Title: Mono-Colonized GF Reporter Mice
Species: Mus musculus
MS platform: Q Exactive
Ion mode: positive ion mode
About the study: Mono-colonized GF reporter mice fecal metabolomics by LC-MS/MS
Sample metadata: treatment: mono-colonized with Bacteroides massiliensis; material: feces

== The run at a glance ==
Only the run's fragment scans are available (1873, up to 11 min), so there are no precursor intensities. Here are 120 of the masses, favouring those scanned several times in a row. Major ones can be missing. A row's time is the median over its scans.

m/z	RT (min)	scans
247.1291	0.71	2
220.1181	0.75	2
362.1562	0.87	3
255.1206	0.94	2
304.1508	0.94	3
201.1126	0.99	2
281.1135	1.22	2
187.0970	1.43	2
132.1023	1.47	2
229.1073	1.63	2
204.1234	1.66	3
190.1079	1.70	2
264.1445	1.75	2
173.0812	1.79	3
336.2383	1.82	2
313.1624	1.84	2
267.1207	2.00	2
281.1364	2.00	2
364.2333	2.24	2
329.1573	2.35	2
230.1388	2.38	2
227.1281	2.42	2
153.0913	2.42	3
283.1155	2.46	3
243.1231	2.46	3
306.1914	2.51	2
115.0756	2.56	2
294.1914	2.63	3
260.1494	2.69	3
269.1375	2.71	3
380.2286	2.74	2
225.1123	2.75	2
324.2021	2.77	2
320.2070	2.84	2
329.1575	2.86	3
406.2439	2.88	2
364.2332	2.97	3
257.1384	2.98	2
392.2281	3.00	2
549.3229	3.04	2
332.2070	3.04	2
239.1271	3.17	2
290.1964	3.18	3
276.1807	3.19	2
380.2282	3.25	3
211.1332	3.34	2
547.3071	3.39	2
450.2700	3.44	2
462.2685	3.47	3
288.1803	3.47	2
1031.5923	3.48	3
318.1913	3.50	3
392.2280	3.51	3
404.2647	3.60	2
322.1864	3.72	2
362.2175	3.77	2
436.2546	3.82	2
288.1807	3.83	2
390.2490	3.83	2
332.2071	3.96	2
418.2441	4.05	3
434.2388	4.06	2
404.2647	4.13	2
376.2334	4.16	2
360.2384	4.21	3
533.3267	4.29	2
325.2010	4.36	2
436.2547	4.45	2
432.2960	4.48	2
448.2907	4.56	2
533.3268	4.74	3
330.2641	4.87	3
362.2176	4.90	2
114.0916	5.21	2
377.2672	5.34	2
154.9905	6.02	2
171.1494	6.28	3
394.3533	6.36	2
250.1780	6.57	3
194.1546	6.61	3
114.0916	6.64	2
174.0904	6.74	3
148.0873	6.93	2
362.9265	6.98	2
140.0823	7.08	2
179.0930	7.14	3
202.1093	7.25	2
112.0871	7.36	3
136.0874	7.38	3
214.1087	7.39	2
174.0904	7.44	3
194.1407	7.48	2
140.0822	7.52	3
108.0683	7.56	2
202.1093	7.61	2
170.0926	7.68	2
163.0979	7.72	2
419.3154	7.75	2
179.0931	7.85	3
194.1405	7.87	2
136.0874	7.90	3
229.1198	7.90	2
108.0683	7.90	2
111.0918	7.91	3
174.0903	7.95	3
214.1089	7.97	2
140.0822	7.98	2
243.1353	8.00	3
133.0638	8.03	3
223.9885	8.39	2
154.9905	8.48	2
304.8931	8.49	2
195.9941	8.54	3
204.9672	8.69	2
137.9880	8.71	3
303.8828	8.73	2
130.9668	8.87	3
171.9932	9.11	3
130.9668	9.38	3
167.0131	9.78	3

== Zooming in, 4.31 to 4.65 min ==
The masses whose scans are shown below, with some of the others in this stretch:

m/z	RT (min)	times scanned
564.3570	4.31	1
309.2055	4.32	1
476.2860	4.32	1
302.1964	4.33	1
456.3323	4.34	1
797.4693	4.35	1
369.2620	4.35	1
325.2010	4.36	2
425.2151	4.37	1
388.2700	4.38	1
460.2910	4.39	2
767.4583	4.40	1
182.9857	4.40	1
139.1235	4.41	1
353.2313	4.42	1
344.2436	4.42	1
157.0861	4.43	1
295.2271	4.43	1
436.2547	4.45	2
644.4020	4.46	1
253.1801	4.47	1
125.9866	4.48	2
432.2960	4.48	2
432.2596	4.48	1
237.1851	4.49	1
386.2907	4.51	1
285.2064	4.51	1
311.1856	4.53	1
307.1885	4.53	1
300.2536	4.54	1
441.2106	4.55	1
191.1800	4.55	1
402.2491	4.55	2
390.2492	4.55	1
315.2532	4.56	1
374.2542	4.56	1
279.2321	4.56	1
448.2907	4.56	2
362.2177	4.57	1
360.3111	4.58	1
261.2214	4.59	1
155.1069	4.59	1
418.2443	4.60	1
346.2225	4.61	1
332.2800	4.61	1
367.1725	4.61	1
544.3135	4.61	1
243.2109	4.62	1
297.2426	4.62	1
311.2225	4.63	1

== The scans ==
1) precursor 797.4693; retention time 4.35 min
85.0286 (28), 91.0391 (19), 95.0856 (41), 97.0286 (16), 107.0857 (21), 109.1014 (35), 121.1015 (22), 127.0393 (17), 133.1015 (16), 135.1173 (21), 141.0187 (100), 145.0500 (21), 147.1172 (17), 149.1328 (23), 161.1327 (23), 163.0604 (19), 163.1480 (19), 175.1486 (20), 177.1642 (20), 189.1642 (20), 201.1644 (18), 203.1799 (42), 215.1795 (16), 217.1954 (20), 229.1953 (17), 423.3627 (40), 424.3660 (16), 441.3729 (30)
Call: Tentatively Soyasaponin III, CC1(C)CC(O)C2(C)CCC3(C)C(=CCC4C5(C)CCC(OC6OC(C(=O)O)C(O)C(O)C6OC6OC(CO)C(O)C(O)C6O)C(C)(CO)C5CCC43C)C2C1 or a related isomer (C42H68O14, [M+H]+). Confidence 0.52.
Possible structures for C42H68O14 [M+H]+ (probability): Soyasaponin III, CC1(C)CC(O)C2(C)CCC3(C)C(=CCC4C5(C)CCC(OC6OC(C(=O)O)C(O)C(O)C6OC6OC(CO)C(O)C(O)C6O)C(C)(CO)C5CCC43C)C2C1, p=0.29; none of these, p=0.71
Peak formulas, by exact mass: 441.3729: C30H49O2+; 423.3627: C30H47O+; 229.1953: C17H25+; 217.1954: C16H25+; 215.1795: C16H23+; 203.1799: C15H23+; 201.1644: C15H21+; 189.1642: C14H21+; 177.1642: C13H21+; 175.1486: C13H19+; 163.1480: C12H19+; 163.0604: C6H11O5+; 161.1327: C12H17+; 149.1328: C11H17+; 147.1172: C11H15+; 145.0500: C6H9O4+; 141.0187: C6H5O4+; 135.1173: C10H15+; 133.1015: C10H13+; 127.0393: C6H7O3+; 109.1014: C8H13+; 107.0857: C8H11+; 97.0286: C5H5O2+; 95.0856: C7H11+; 91.0391: C3H7O3+; 85.0286: C4H5O2+

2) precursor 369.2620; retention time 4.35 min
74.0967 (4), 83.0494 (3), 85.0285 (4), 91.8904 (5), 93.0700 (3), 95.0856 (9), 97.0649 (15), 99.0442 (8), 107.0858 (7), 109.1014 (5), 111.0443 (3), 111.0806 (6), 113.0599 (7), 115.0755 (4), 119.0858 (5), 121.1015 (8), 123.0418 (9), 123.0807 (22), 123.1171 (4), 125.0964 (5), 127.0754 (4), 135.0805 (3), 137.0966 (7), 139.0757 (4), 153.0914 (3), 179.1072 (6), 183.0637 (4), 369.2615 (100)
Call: Low-mass fragments fit 137.0966 C9H13O+, 135.0805 C9H11O+, 127.0754 C7H11O2+, 125.0964 C8H13O+, 123.1171 C9H15+, 119.0858 C9H11+, 115.0755 C6H11O2+, 113.0599 C6H9O2+, 111.0806 C7H11O+, 111.0443 C6H7O2+, 109.1014 C8H13+, 107.0858 C8H11+, 99.0442 C5H7O2+, 97.0649 C6H9O+, 95.0856 C7H11+, 93.0700 C7H9+, 85.0285 C4H5O2+, 83.0494 C5H7O+, 74.0967 C4H12N+. No formula scored well. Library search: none.

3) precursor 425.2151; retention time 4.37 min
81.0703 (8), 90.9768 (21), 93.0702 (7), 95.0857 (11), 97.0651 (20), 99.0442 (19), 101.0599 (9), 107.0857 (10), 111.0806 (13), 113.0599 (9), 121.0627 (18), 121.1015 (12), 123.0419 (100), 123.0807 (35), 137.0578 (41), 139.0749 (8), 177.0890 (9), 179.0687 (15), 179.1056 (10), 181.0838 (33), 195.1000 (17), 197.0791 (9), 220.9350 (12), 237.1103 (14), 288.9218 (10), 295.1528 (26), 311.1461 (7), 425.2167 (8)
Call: Ion formula probably C20H34NaO8+. Confidence 0.55.
Peak formulas, by exact mass: 425.2167: C20H34NaO8+ precursor; 311.1461: C14H24NaO6+ (loss of C6H10O2); 295.1528: C14H24NaO5+ (loss of C6H10O3); 237.1103: C11H18NaO4+ (loss of C9H16O4); 197.0791: C8H14NaO4+; 195.1000: C9H16NaO3+; 181.0838: C8H14NaO3+; 179.1056: C9H16NaO2+; 179.0687: C8H12NaO3+; 177.0890: C9H14NaO2+; 139.0749: C8H11O2+; 137.0578: C6H10NaO2+; 123.0419: C5H8NaO2+; 121.0627: C6H10NaO+; 113.0599: C6H9O2+; 111.0806: C7H11O+; 107.0857: C8H11+; 101.0599: C5H9O2+; 99.0442: C5H7O2+; 97.0651: C6H9O+; 95.0857: C7H11+; 93.0702: C7H9+; 81.0703: C6H9+

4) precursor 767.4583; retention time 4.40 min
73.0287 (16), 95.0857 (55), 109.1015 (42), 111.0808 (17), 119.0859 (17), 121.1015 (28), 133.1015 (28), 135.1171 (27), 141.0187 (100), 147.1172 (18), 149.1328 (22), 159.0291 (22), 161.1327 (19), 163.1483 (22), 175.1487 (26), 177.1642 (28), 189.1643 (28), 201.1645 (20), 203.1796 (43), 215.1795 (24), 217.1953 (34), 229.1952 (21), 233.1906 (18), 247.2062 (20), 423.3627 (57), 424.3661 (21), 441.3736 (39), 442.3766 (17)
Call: [M+H]+ of C41H66O13; probably Soyasaponin IV, CC1(C)CC(O)C2(C)CCC3(C)C(=CCC4C5(C)CCC(OC6OC(C(=O)O)C(O)C(O)C6OC6OCC(O)C(O)C6O)C(C)(CO)C5CCC43C)C2C1 or a near isomer. Confidence 0.88. Likely class: Prenol lipids.
Possible structures for C41H66O13 [M+H]+ (probability): Soyasaponin IV, CC1(C)CC(O)C2(C)CCC3(C)C(=CCC4C5(C)CCC(OC6OC(C(=O)O)C(O)C(O)C6OC6OCC(O)C(O)C6O)C(C)(CO)C5CCC43C)C2C1, p=0.17; none of these, p=0.83
Peak formulas, by exact mass: 441.3736: C30H49O2+; 423.3627: C30H47O+; 247.2062: C17H27O+; 233.1906: C16H25O+; 229.1952: C17H25+; 217.1953: C16H25+; 215.1795: C16H23+; 203.1796: C15H23+; 201.1645: C15H21+; 189.1643: C14H21+; 177.1642: C13H21+; 175.1487: C13H19+; 163.1483: C12H19+; 161.1327: C12H17+; 159.0291: C6H7O5+; 149.1328: C11H17+; 147.1172: C11H15+; 141.0187: C6H5O4+; 135.1171: C10H15+; 133.1015: C10H13+; 119.0859: C9H11+; 111.0808: C7H11O+; 109.1015: C8H13+; 95.0857: C7H11+; 73.0287: C3H5O2+

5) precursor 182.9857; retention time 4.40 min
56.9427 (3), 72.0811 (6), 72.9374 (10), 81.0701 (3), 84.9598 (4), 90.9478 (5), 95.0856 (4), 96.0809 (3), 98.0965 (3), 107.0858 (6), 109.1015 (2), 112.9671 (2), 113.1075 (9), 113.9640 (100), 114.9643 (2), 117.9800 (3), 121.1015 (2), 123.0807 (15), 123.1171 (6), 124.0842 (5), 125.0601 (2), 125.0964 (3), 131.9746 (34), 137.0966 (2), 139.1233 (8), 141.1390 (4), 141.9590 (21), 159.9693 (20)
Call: Likely inorganic or metal-containing ion. Confidence 0.80.

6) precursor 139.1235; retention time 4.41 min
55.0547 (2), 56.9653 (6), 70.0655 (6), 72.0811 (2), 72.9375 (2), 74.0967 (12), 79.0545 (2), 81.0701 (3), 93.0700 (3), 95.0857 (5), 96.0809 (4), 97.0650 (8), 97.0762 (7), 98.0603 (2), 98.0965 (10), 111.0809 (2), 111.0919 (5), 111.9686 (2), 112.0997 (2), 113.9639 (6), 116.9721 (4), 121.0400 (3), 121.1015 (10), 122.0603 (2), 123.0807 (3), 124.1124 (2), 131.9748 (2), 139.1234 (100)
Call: Ion formula probably C8H15N2+. The call may need more than this one scan. Confidence 0.80.
Peak formulas, by exact mass: 139.1234: C8H15N2+ precursor; 111.0919: C6H11N2+ (loss of C2H4); 98.0965: C6H12N+ (loss of C2H3N); 97.0762: C5H9N2+ (loss of C3H6); 96.0809: C6H10N+ (loss of C2H5N); 95.0857: C7H11+ (loss of CH4N2); 93.0700: C7H9+ (loss of CH6N2); 81.0701: C6H9+ (loss of C2H6N2); 79.0545: C6H7+ (loss of C2H8N2); 74.0967: C4H12N+ (loss of C4H3N); 72.0811: C4H10N+ (loss of C4H5N); 70.0655: C4H8N+ (loss of C4H7N); 55.0547: C4H7+ (loss of C4H8N2)

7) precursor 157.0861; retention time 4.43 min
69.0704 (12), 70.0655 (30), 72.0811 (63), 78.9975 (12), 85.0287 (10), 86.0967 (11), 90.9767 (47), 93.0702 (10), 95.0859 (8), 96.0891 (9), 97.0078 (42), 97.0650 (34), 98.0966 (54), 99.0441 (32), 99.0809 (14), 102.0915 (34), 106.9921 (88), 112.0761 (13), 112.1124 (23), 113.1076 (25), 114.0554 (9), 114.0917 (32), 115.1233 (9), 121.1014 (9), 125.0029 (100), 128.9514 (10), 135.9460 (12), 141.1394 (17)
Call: Mass differences fit C2H4O2 to 97.0650, CH2O2 + H2O to 93.0702. Low-mass fragments fit 114.0554 C5H8NO2+, 112.0761 C6H10NO+, 99.0809 C6H11O+, 99.0441 C5H7O2+, 97.0650 C6H9O+, 95.0859 C7H11+, 93.0702 C7H9+, 85.0287 C4H5O2+, 69.0704 C5H9+. No formula scored well. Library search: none.

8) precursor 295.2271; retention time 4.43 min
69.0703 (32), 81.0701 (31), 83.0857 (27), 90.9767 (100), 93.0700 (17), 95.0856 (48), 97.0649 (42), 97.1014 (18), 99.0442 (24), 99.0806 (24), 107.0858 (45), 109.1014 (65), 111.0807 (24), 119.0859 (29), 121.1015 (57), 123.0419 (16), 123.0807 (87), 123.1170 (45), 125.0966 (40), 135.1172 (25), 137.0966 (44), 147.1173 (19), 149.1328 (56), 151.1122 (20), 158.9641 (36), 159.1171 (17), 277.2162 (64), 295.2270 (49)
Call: The ion is C18H31O3+. Confidence 1.00.
Peak formulas, by exact mass: 295.2270: C18H31O3+ precursor; 277.2162: C18H29O2+ (loss of H2O); 159.1171: C12H15+; 151.1122: C10H15O+ (loss of C8H16O2); 149.1328: C11H17+ (loss of C7H14O3); 147.1173: C11H15+ (loss of C7H16O3); 137.0966: C9H13O+ (loss of C9H18O2); 135.1172: C10H15+ (loss of C8H16O3); 125.0966: C8H13O+ (loss of C10H18O2); 123.1170: C9H15+ (loss of C9H16O3); 119.0859: C9H11+ (loss of C9H20O3); 111.0807: C7H11O+ (loss of C11H20O2); 109.1014: C8H13+ (loss of C10H18O3); 107.0858: C8H11+ (loss of C10H20O3); 99.0806: C6H11O+ (loss of C12H20O2); 99.0442: C5H7O2+ (loss of C13H24O); 97.1014: C7H13+ (loss of C11H18O3); 97.0649: C6H9O+ (loss of C12H22O2); 95.0856: C7H11+; 93.0700: C7H9+; 83.0857: C6H11+; 81.0701: C6H9+; 69.0703: C5H9+

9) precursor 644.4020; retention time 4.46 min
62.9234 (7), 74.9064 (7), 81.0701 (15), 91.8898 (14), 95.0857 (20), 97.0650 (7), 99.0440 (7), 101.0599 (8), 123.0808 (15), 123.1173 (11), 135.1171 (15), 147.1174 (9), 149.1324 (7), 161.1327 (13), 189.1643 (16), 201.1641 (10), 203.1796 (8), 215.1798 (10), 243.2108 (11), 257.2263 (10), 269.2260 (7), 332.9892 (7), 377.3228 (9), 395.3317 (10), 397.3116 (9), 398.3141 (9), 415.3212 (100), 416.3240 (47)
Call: Likely formula C33H54O11 ([M+NH4]+, ion C33H58NO11+). Confidence 0.86. Likely class: Steroids and steroid derivatives.
Peak formulas, by exact mass: 415.3212: C27H43O3+; 269.2260: C20H29+; 257.2263: C19H29+; 243.2108: C18H27+; 215.1798: C16H23+; 203.1796: C15H23+; 201.1641: C15H21+; 189.1643: C14H21+; 161.1327: C12H17+; 149.1324: C11H17+; 147.1174: C11H15+; 135.1171: C10H15+; 123.1173: C9H15+; 101.0599: C5H9O2+; 99.0440: C5H7O2+; 97.0650: C6H9O+; 95.0857: C7H11+; 81.0701: C6H9+

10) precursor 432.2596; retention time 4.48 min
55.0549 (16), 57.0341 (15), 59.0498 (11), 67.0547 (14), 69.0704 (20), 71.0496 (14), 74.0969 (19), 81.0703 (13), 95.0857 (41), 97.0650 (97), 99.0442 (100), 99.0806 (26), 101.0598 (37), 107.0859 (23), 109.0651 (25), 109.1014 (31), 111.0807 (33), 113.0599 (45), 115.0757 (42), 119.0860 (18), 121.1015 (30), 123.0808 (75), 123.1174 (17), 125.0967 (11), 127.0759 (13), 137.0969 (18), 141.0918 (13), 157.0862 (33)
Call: Likely formula C21H34O8 ([M+NH4]+, ion C21H38NO8+). Confidence 0.80.
Peak formulas, by exact mass: 157.0862: C8H13O3+; 141.0918: C8H13O2+; 137.0969: C9H13O+; 127.0759: C7H11O2+; 125.0967: C8H13O+; 123.1174: C9H15+; 119.0860: C9H11+; 115.0757: C6H11O2+; 113.0599: C6H9O2+; 111.0807: C7H11O+; 109.1014: C8H13+; 109.0651: C7H9O+; 107.0859: C8H11+; 101.0598: C5H9O2+; 99.0806: C6H11O+; 99.0442: C5H7O2+; 97.0650: C6H9O+; 95.0857: C7H11+; 81.0703: C6H9+; 71.0496: C4H7O+; 69.0704: C5H9+; 67.0547: C5H7+; 59.0498: C3H7O+; 57.0341: C3H5O+; 55.0549: C4H7+

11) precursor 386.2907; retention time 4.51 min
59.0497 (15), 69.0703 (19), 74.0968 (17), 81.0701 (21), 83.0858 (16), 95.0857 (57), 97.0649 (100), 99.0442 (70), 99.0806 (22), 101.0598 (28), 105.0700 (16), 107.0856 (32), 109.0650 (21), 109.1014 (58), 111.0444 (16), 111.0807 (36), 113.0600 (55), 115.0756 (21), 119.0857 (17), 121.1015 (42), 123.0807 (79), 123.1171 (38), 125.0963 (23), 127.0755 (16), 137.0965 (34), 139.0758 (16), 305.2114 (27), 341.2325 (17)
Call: Likely formula C21H36O5 ([M+NH4]+, ion C21H40NO5+). Confidence 0.74.
Possible structures for C21H36O5 [M+NH4]+ (probability): CCC1OC(=O)C(C)C(O)C(C)C(O)C(C)CC(C)C(=O)C(C)=CC1C, p=0.16; none of these, p=0.84
Peak formulas, by exact mass: 341.2325: C19H33O5+ (loss of C2H7N); 305.2114: C19H29O3+; 139.0758: C8H11O2+; 137.0965: C9H13O+; 127.0755: C7H11O2+; 125.0963: C8H13O+; 123.1171: C9H15+; 119.0857: C9H11+; 115.0756: C6H11O2+; 113.0600: C6H9O2+; 111.0807: C7H11O+; 111.0444: C6H7O2+; 109.1014: C8H13+; 109.0650: C7H9O+; 107.0856: C8H11+; 105.0700: C8H9+; 101.0598: C5H9O2+; 99.0806: C6H11O+; 99.0442: C5H7O2+; 97.0649: C6H9O+; 95.0857: C7H11+; 83.0858: C6H11+; 81.0701: C6H9+; 69.0703: C5H9+; 59.0497: C3H7O+

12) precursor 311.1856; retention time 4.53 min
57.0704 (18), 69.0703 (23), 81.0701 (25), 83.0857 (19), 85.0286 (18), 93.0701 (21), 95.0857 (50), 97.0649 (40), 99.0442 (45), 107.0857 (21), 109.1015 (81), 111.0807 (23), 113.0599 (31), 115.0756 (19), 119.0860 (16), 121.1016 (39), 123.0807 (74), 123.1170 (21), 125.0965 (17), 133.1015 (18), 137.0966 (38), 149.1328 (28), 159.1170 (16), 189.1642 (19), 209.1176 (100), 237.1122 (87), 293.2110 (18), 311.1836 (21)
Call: Ion formula probably C17H27O5+. Confidence 0.59.
Peak formulas, by exact mass: 311.1836: C17H27O5+ precursor; 237.1122: C13H17O4+ (loss of C4H10O); 209.1176: C12H17O3+ (loss of C5H10O2); 189.1642: C14H21+ (loss of C3H6O5); 159.1170: C12H15+ (loss of C5H12O5); 149.1328: C11H17+ (loss of C6H10O5); 137.0966: C9H13O+ (loss of C8H14O4); 133.1015: C10H13+ (loss of C7H14O5); 125.0965: C8H13O+ (loss of C9H14O4); 123.1170: C9H15+ (loss of C8H12O5); 119.0860: C9H11+ (loss of C8H16O5); 115.0756: C6H11O2+ (loss of C11H16O3); 113.0599: C6H9O2+ (loss of C11H18O3); 111.0807: C7H11O+; 109.1015: C8H13+; 107.0857: C8H11+; 99.0442: C5H7O2+; 97.0649: C6H9O+; 95.0857: C7H11+; 93.0701: C7H9+; 85.0286: C4H5O2+; 83.0857: C6H11+; 81.0701: C6H9+; 69.0703: C5H9+; 57.0704: C4H9+

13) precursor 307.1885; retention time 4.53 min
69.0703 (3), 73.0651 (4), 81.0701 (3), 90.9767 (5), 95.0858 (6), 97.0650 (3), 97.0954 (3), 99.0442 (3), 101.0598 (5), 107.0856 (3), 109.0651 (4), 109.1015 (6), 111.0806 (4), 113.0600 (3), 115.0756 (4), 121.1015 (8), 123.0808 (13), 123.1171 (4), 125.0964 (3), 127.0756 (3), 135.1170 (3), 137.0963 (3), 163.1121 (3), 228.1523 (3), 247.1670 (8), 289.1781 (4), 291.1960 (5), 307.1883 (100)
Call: Likely formula C16H28O4 ([M+Na]+, ion C16H28NaO4+). Confidence 0.76.
Peak formulas, by exact mass: 307.1883: C16H28NaO4+ precursor; 289.1781: C16H26NaO3+ (loss of H2O); 247.1670: C14H24NaO2+ (loss of C2H4O2); 163.1121: C11H15O+; 137.0963: C9H13O+ (loss of C7H15NaO3); 135.1170: C10H15+ (loss of C6H13NaO4); 127.0756: C7H11O2+ (loss of C9H17NaO2); 125.0964: C8H13O+ (loss of C8H15NaO3); 123.1171: C9H15+ (loss of C7H13NaO4); 115.0756: C6H11O2+ (loss of C10H17NaO2); 113.0600: C6H9O2+ (loss of C10H19NaO2); 111.0806: C7H11O+ (loss of C9H17NaO3); 109.1015: C8H13+ (loss of C8H15NaO4); 109.0651: C7H9O+ (loss of C9H19NaO3); 107.0856: C8H11+; 101.0598: C5H9O2+; 99.0442: C5H7O2+; 97.0650: C6H9O+; 95.0858: C7H11+; 81.0701: C6H9+; 73.0651: C4H9O+; 69.0703: C5H9+

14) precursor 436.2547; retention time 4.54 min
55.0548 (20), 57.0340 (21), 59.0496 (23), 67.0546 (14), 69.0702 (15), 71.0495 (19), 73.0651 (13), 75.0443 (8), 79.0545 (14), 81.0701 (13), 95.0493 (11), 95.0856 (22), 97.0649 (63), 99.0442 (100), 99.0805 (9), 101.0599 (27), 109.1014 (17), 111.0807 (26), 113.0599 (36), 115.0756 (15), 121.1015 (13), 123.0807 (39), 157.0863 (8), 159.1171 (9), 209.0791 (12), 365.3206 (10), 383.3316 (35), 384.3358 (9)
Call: Ion formula probably C20H38NO9+. Confidence 0.78.
Possible structures for C20H34O9 [M+NH4]+ (probability): CC1COC(C)(CCC(=O)OCCOCCOC(=O)CCC2(C)OCC(C)O2)O1, p=0.04; COC1C=COC(C)C1OC1CC(O)C(OC2CC(OC)C(O)C(C)O2)C(C)O1, p=0.03; CCOC(=O)CCC1(C)OCC(OC2COC(C)(CCC(=O)OCC)OC2)CO1, p=0.03; none of these, p=0.90
Peak formulas, by exact mass: 159.1171: C12H15+; 157.0863: C8H13O3+; 115.0756: C6H11O2+; 113.0599: C6H9O2+; 111.0807: C7H11O+; 109.1014: C8H13+; 101.0599: C5H9O2+; 99.0805: C6H11O+; 99.0442: C5H7O2+; 97.0649: C6H9O+; 95.0856: C7H11+; 95.0493: C6H7O+; 81.0701: C6H9+; 79.0545: C6H7+; 75.0443: C3H7O2+; 73.0651: C4H9O+; 71.0495: C4H7O+; 69.0702: C5H9+; 67.0546: C5H7+; 59.0496: C3H7O+; 57.0340: C3H5O+; 55.0548: C4H7+

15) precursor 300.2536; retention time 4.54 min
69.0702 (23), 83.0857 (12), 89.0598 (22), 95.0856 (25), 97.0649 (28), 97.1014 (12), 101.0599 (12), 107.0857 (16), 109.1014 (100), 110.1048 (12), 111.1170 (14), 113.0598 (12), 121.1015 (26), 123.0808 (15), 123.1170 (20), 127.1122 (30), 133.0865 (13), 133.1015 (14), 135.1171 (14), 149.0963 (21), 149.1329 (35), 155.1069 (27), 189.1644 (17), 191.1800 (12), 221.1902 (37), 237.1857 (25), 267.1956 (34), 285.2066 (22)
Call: Likely formula C17H30O3 ([M+NH4]+, ion C17H34NO3+). Confidence 0.77.
Peak formulas, by exact mass: 237.1857: C15H25O2+; 221.1902: C15H25O+; 191.1800: C14H23+; 189.1644: C14H21+; 155.1069: C9H15O2+ (loss of C8H19NO); 149.1329: C11H17+; 149.0963: C10H13O+; 135.1171: C10H15+; 133.1015: C10H13+; 127.1122: C8H15O+ (loss of C9H19NO2); 123.1170: C9H15+ (loss of C8H19NO3); 113.0598: C6H9O2+ (loss of C11H25NO); 111.1170: C8H15+ (loss of C9H19NO3); 109.1014: C8H13+ (loss of C9H21NO3); 107.0857: C8H11+; 101.0599: C5H9O2+ (loss of C12H25NO); 97.1014: C7H13+; 97.0649: C6H9O+; 95.0856: C7H11+; 83.0857: C6H11+; 69.0702: C5H9+

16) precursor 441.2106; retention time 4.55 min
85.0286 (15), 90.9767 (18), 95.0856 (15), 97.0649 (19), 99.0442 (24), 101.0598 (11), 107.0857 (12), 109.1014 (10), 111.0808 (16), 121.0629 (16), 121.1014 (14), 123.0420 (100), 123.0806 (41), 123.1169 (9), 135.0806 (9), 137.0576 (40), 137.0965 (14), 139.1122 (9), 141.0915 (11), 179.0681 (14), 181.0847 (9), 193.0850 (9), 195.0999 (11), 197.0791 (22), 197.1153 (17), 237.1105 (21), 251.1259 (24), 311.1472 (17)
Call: Ion formula probably C20H34NaO9+. Confidence 0.55.
Peak formulas, by exact mass: 311.1472: C14H24NaO6+ (loss of C6H10O3); 251.1259: C12H20NaO4+ (loss of C8H14O5); 237.1105: C11H18NaO4+; 197.1153: C9H18NaO3+; 197.0791: C8H14NaO4+; 195.0999: C9H16NaO3+; 181.0847: C8H14NaO3+; 179.0681: C8H12NaO3+; 141.0915: C8H13O2+; 139.1122: C9H15O+; 137.0965: C9H13O+; 137.0576: C6H10NaO2+; 135.0806: C9H11O+; 123.1169: C9H15+; 123.0420: C5H8NaO2+; 121.0629: C6H10NaO+; 111.0808: C7H11O+; 109.1014: C8H13+; 107.0857: C8H11+; 101.0598: C5H9O2+; 99.0442: C5H7O2+; 97.0649: C6H9O+; 95.0856: C7H11+; 85.0286: C4H5O2+

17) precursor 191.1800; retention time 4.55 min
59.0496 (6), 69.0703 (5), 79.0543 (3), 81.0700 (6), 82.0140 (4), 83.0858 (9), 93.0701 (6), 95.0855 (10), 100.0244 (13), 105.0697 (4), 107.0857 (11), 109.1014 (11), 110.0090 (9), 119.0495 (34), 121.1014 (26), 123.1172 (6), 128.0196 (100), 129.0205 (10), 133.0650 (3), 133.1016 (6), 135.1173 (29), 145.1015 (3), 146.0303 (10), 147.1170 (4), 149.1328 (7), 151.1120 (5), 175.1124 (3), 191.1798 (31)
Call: Ion formula probably C14H23+. Much of the strong signal is not assigned to this ion.

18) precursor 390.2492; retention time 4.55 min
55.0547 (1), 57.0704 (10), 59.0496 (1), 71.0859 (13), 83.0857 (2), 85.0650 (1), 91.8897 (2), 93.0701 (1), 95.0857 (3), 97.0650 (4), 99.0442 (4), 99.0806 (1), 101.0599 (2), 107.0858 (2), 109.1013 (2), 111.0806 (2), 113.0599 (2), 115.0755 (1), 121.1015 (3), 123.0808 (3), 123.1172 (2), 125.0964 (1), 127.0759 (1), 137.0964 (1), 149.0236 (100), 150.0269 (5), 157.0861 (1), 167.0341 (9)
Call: Ion formula probably C19H36NO7+. This scan alone may not settle the call. Confidence 0.78.
Peak formulas, by exact mass: 167.0341: C8H7O4+; 149.0236: C8H5O3+; 99.0442: C5H7O2+; 71.0859: C5H11+; 57.0704: C4H9+

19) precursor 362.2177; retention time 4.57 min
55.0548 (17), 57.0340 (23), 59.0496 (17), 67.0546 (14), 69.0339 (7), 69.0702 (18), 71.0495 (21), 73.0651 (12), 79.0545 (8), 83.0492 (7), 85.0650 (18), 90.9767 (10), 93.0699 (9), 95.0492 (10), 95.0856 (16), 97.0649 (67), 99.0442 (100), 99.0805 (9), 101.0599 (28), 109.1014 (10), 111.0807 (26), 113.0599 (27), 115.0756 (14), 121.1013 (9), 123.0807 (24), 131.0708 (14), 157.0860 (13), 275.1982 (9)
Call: Ion formula probably C17H32NO7+. Confidence 0.84.
Possible structures for C17H28O7 [M+NH4]+ (probability): Monic acid A, CC(=CC(=O)O)CC1OCC(CC2OC2C(C)C(C)O)C(O)C1O, p=0.14; CC=C(C(=O)O)C1OCC(CC2OC2C(C)C(C)O)C(O)C1(C)O, p=0.03; C=C(C)C(O)(C1COC(C)(C)O1)C(OC(C)=O)C1COC(C)(C)O1, p=0.03; none of these, p=0.80
Peak formulas, by exact mass: 157.0860: C8H13O3+; 131.0708: C6H11O3+; 115.0756: C6H11O2+; 113.0599: C6H9O2+; 111.0807: C7H11O+; 109.1014: C8H13+; 101.0599: C5H9O2+; 99.0805: C6H11O+; 99.0442: C5H7O2+; 97.0649: C6H9O+; 95.0856: C7H11+; 95.0492: C6H7O+; 93.0699: C7H9+; 85.0650: C5H9O+; 83.0492: C5H7O+; 79.0545: C6H7+; 73.0651: C4H9O+; 71.0495: C4H7O+; 69.0702: C5H9+; 69.0339: C4H5O+; 67.0546: C5H7+; 59.0496: C3H7O+; 57.0340: C3H5O+; 55.0548: C4H7+

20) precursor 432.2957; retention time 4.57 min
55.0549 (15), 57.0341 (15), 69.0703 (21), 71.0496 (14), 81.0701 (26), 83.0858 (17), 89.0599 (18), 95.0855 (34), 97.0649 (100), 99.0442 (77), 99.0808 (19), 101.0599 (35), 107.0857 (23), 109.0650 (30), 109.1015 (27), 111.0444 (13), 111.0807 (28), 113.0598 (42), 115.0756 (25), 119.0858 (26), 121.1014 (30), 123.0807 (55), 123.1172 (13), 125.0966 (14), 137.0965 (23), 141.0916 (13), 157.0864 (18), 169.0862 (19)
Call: Likely formula C22H38O7 ([M+NH4]+, ion C22H42NO7+). Confidence 0.86.
Peak formulas, by exact mass: 169.0862: C9H13O3+; 157.0864: C8H13O3+; 141.0916: C8H13O2+; 137.0965: C9H13O+; 125.0966: C8H13O+; 123.1172: C9H15+; 119.0858: C9H11+; 115.0756: C6H11O2+; 113.0598: C6H9O2+; 111.0807: C7H11O+; 111.0444: C6H7O2+; 109.1015: C8H13+; 109.0650: C7H9O+; 107.0857: C8H11+; 101.0599: C5H9O2+; 99.0808: C6H11O+; 99.0442: C5H7O2+; 97.0649: C6H9O+; 95.0855: C7H11+; 89.0599: C4H9O2+; 83.0858: C6H11+; 81.0701: C6H9+; 71.0496: C4H7O+; 69.0703: C5H9+; 57.0341: C3H5O+; 55.0549: C4H7+

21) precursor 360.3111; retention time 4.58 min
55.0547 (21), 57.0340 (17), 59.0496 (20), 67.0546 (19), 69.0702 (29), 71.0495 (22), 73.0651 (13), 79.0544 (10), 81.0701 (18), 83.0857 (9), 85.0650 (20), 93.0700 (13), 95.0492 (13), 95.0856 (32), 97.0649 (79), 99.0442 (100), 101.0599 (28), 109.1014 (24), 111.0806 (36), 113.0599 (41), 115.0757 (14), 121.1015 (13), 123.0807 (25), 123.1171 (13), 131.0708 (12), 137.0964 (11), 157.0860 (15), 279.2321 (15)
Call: Likely formula C20H38O4 ([M+NH4]+, ion C20H42NO4+). Confidence 0.80.
Peak formulas, by exact mass: 279.2321: C18H31O2+; 157.0860: C8H13O3+; 137.0964: C9H13O+; 131.0708: C6H11O3+; 123.1171: C9H15+; 115.0757: C6H11O2+; 113.0599: C6H9O2+; 111.0806: C7H11O+; 109.1014: C8H13+; 101.0599: C5H9O2+; 99.0442: C5H7O2+; 97.0649: C6H9O+; 95.0856: C7H11+; 95.0492: C6H7O+; 93.0700: C7H9+; 85.0650: C5H9O+; 83.0857: C6H11+; 81.0701: C6H9+; 79.0544: C6H7+; 73.0651: C4H9O+; 71.0495: C4H7O+; 69.0702: C5H9+; 67.0546: C5H7+; 59.0496: C3H7O+; 57.0340: C3H5O+; 55.0547: C4H7+

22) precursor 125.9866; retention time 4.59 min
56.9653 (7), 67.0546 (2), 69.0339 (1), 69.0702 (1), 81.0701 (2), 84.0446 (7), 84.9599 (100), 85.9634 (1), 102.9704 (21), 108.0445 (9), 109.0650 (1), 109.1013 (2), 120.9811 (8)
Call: Likely calcium adduct ion: CaC3H4NO2+. Confidence 0.65.

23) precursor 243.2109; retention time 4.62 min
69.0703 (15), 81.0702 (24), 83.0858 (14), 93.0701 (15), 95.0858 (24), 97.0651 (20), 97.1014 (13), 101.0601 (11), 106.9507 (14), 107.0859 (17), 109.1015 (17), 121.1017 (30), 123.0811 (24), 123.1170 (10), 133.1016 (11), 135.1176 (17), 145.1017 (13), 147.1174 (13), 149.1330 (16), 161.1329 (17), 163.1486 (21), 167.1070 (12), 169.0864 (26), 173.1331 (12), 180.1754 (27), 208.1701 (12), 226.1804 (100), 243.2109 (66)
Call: Ion formula probably C18H27+. Another ion of the same compound would help confirm this. Confidence 0.90.
Peak formulas, by exact mass: 243.2109: C18H27+ precursor; 173.1331: C13H17+ (loss of C5H10); 163.1486: C12H19+ (loss of C6H8); 161.1329: C12H17+ (loss of C6H10); 149.1330: C11H17+ (loss of C7H10); 147.1174: C11H15+ (loss of C7H12); 145.1017: C11H13+ (loss of C7H14); 135.1176: C10H15+ (loss of C8H12); 133.1016: C10H13+ (loss of C8H14); 123.1170: C9H15+ (loss of C9H12); 109.1015: C8H13+ (loss of C10H14); 107.0859: C8H11+ (loss of C10H16); 97.1014: C7H13+ (loss of C11H14); 95.0858: C7H11+ (loss of C11H16); 93.0701: C7H9+ (loss of C11H18); 83.0858: C6H11+ (loss of C12H16); 81.0702: C6H9+ (loss of C12H18); 69.0703: C5H9+ (loss of C13H18)

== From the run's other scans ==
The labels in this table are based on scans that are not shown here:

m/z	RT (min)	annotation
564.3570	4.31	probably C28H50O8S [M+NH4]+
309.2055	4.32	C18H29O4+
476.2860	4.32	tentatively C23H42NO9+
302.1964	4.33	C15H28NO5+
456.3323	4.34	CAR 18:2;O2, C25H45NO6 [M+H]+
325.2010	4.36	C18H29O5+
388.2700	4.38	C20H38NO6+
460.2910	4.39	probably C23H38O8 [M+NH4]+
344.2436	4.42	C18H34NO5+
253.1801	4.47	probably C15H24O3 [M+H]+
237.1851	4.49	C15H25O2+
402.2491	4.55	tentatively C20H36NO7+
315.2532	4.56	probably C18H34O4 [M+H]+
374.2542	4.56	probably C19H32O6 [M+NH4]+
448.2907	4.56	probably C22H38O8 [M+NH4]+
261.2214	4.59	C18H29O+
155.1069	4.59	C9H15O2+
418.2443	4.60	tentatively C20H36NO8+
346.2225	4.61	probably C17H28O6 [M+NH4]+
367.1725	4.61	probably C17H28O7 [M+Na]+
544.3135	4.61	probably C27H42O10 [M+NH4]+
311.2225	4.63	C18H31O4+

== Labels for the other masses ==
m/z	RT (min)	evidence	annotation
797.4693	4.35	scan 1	tentatively Soyasaponin III or an isomer, C42H68O14 [M+H]+
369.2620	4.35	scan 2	unassigned
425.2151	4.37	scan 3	tentatively C20H34NaO8+
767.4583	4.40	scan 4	likely Soyasaponin IV or an isomer, C41H66O13 [M+H]+
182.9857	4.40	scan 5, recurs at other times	probably an inorganic or metal-containing ion (perhaps background, or a peak's tail)
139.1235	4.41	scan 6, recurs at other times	tentatively C8H15N2+ (perhaps background, or a peak's tail)
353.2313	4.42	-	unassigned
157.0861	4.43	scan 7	unassigned
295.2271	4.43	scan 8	C18H31O3+
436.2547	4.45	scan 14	tentatively C20H38NO9+
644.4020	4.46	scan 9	probably C33H54O11 [M+NH4]+
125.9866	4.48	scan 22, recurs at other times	probably a calcium adduct ion (perhaps background, or a peak's tail)
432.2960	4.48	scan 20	probably C22H38O7 [M+NH4]+
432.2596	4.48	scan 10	probably C21H34O8 [M+NH4]+
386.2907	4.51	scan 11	probably C21H36O5 [M+NH4]+
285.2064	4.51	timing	probably [M+H]+ of the molecule that gives 307.1885 (C16H28O4)
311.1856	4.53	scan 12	tentatively C17H27O5+
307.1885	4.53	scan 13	probably C16H28O4 [M+Na]+
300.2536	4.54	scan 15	probably C17H30O3 [M+NH4]+
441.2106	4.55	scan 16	tentatively C20H34NaO9+
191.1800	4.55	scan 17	tentatively C14H23+ (the spectrum may be mixed)
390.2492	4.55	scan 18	tentatively C19H36NO7+
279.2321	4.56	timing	probably [M+H-2H2O]+ of the molecule that gives 315.2532 (C18H34O4)
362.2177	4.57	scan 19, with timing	probably [M+NH4]+ of the molecule that gives 367.1725 (C17H28O7)
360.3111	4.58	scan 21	probably C20H38O4 [M+NH4]+
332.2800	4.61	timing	probably [M+NH4]+ of the molecule that gives 315.2532 (C18H34O4)
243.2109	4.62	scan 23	tentatively C18H27+
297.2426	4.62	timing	probably [M+H-H2O]+ of the molecule that gives 315.2532 (C18H34O4)

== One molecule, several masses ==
- At 4.53 min, 2 masses probably come from one molecule, C16H28O4: 307.1885 [M+Na]+ and 285.2064 [M+H]+.
- At 4.56 min, 4 masses probably come from one molecule, C18H34O4: 315.2532 [M+H]+, 332.2800 [M+NH4]+, 297.2426 [M+H-H2O]+ and 279.2321 [M+H-2H2O]+.
- At 4.61 min, 2 masses probably come from one molecule, C17H28O7: 367.1725 [M+Na]+ and 362.2177 [M+NH4]+.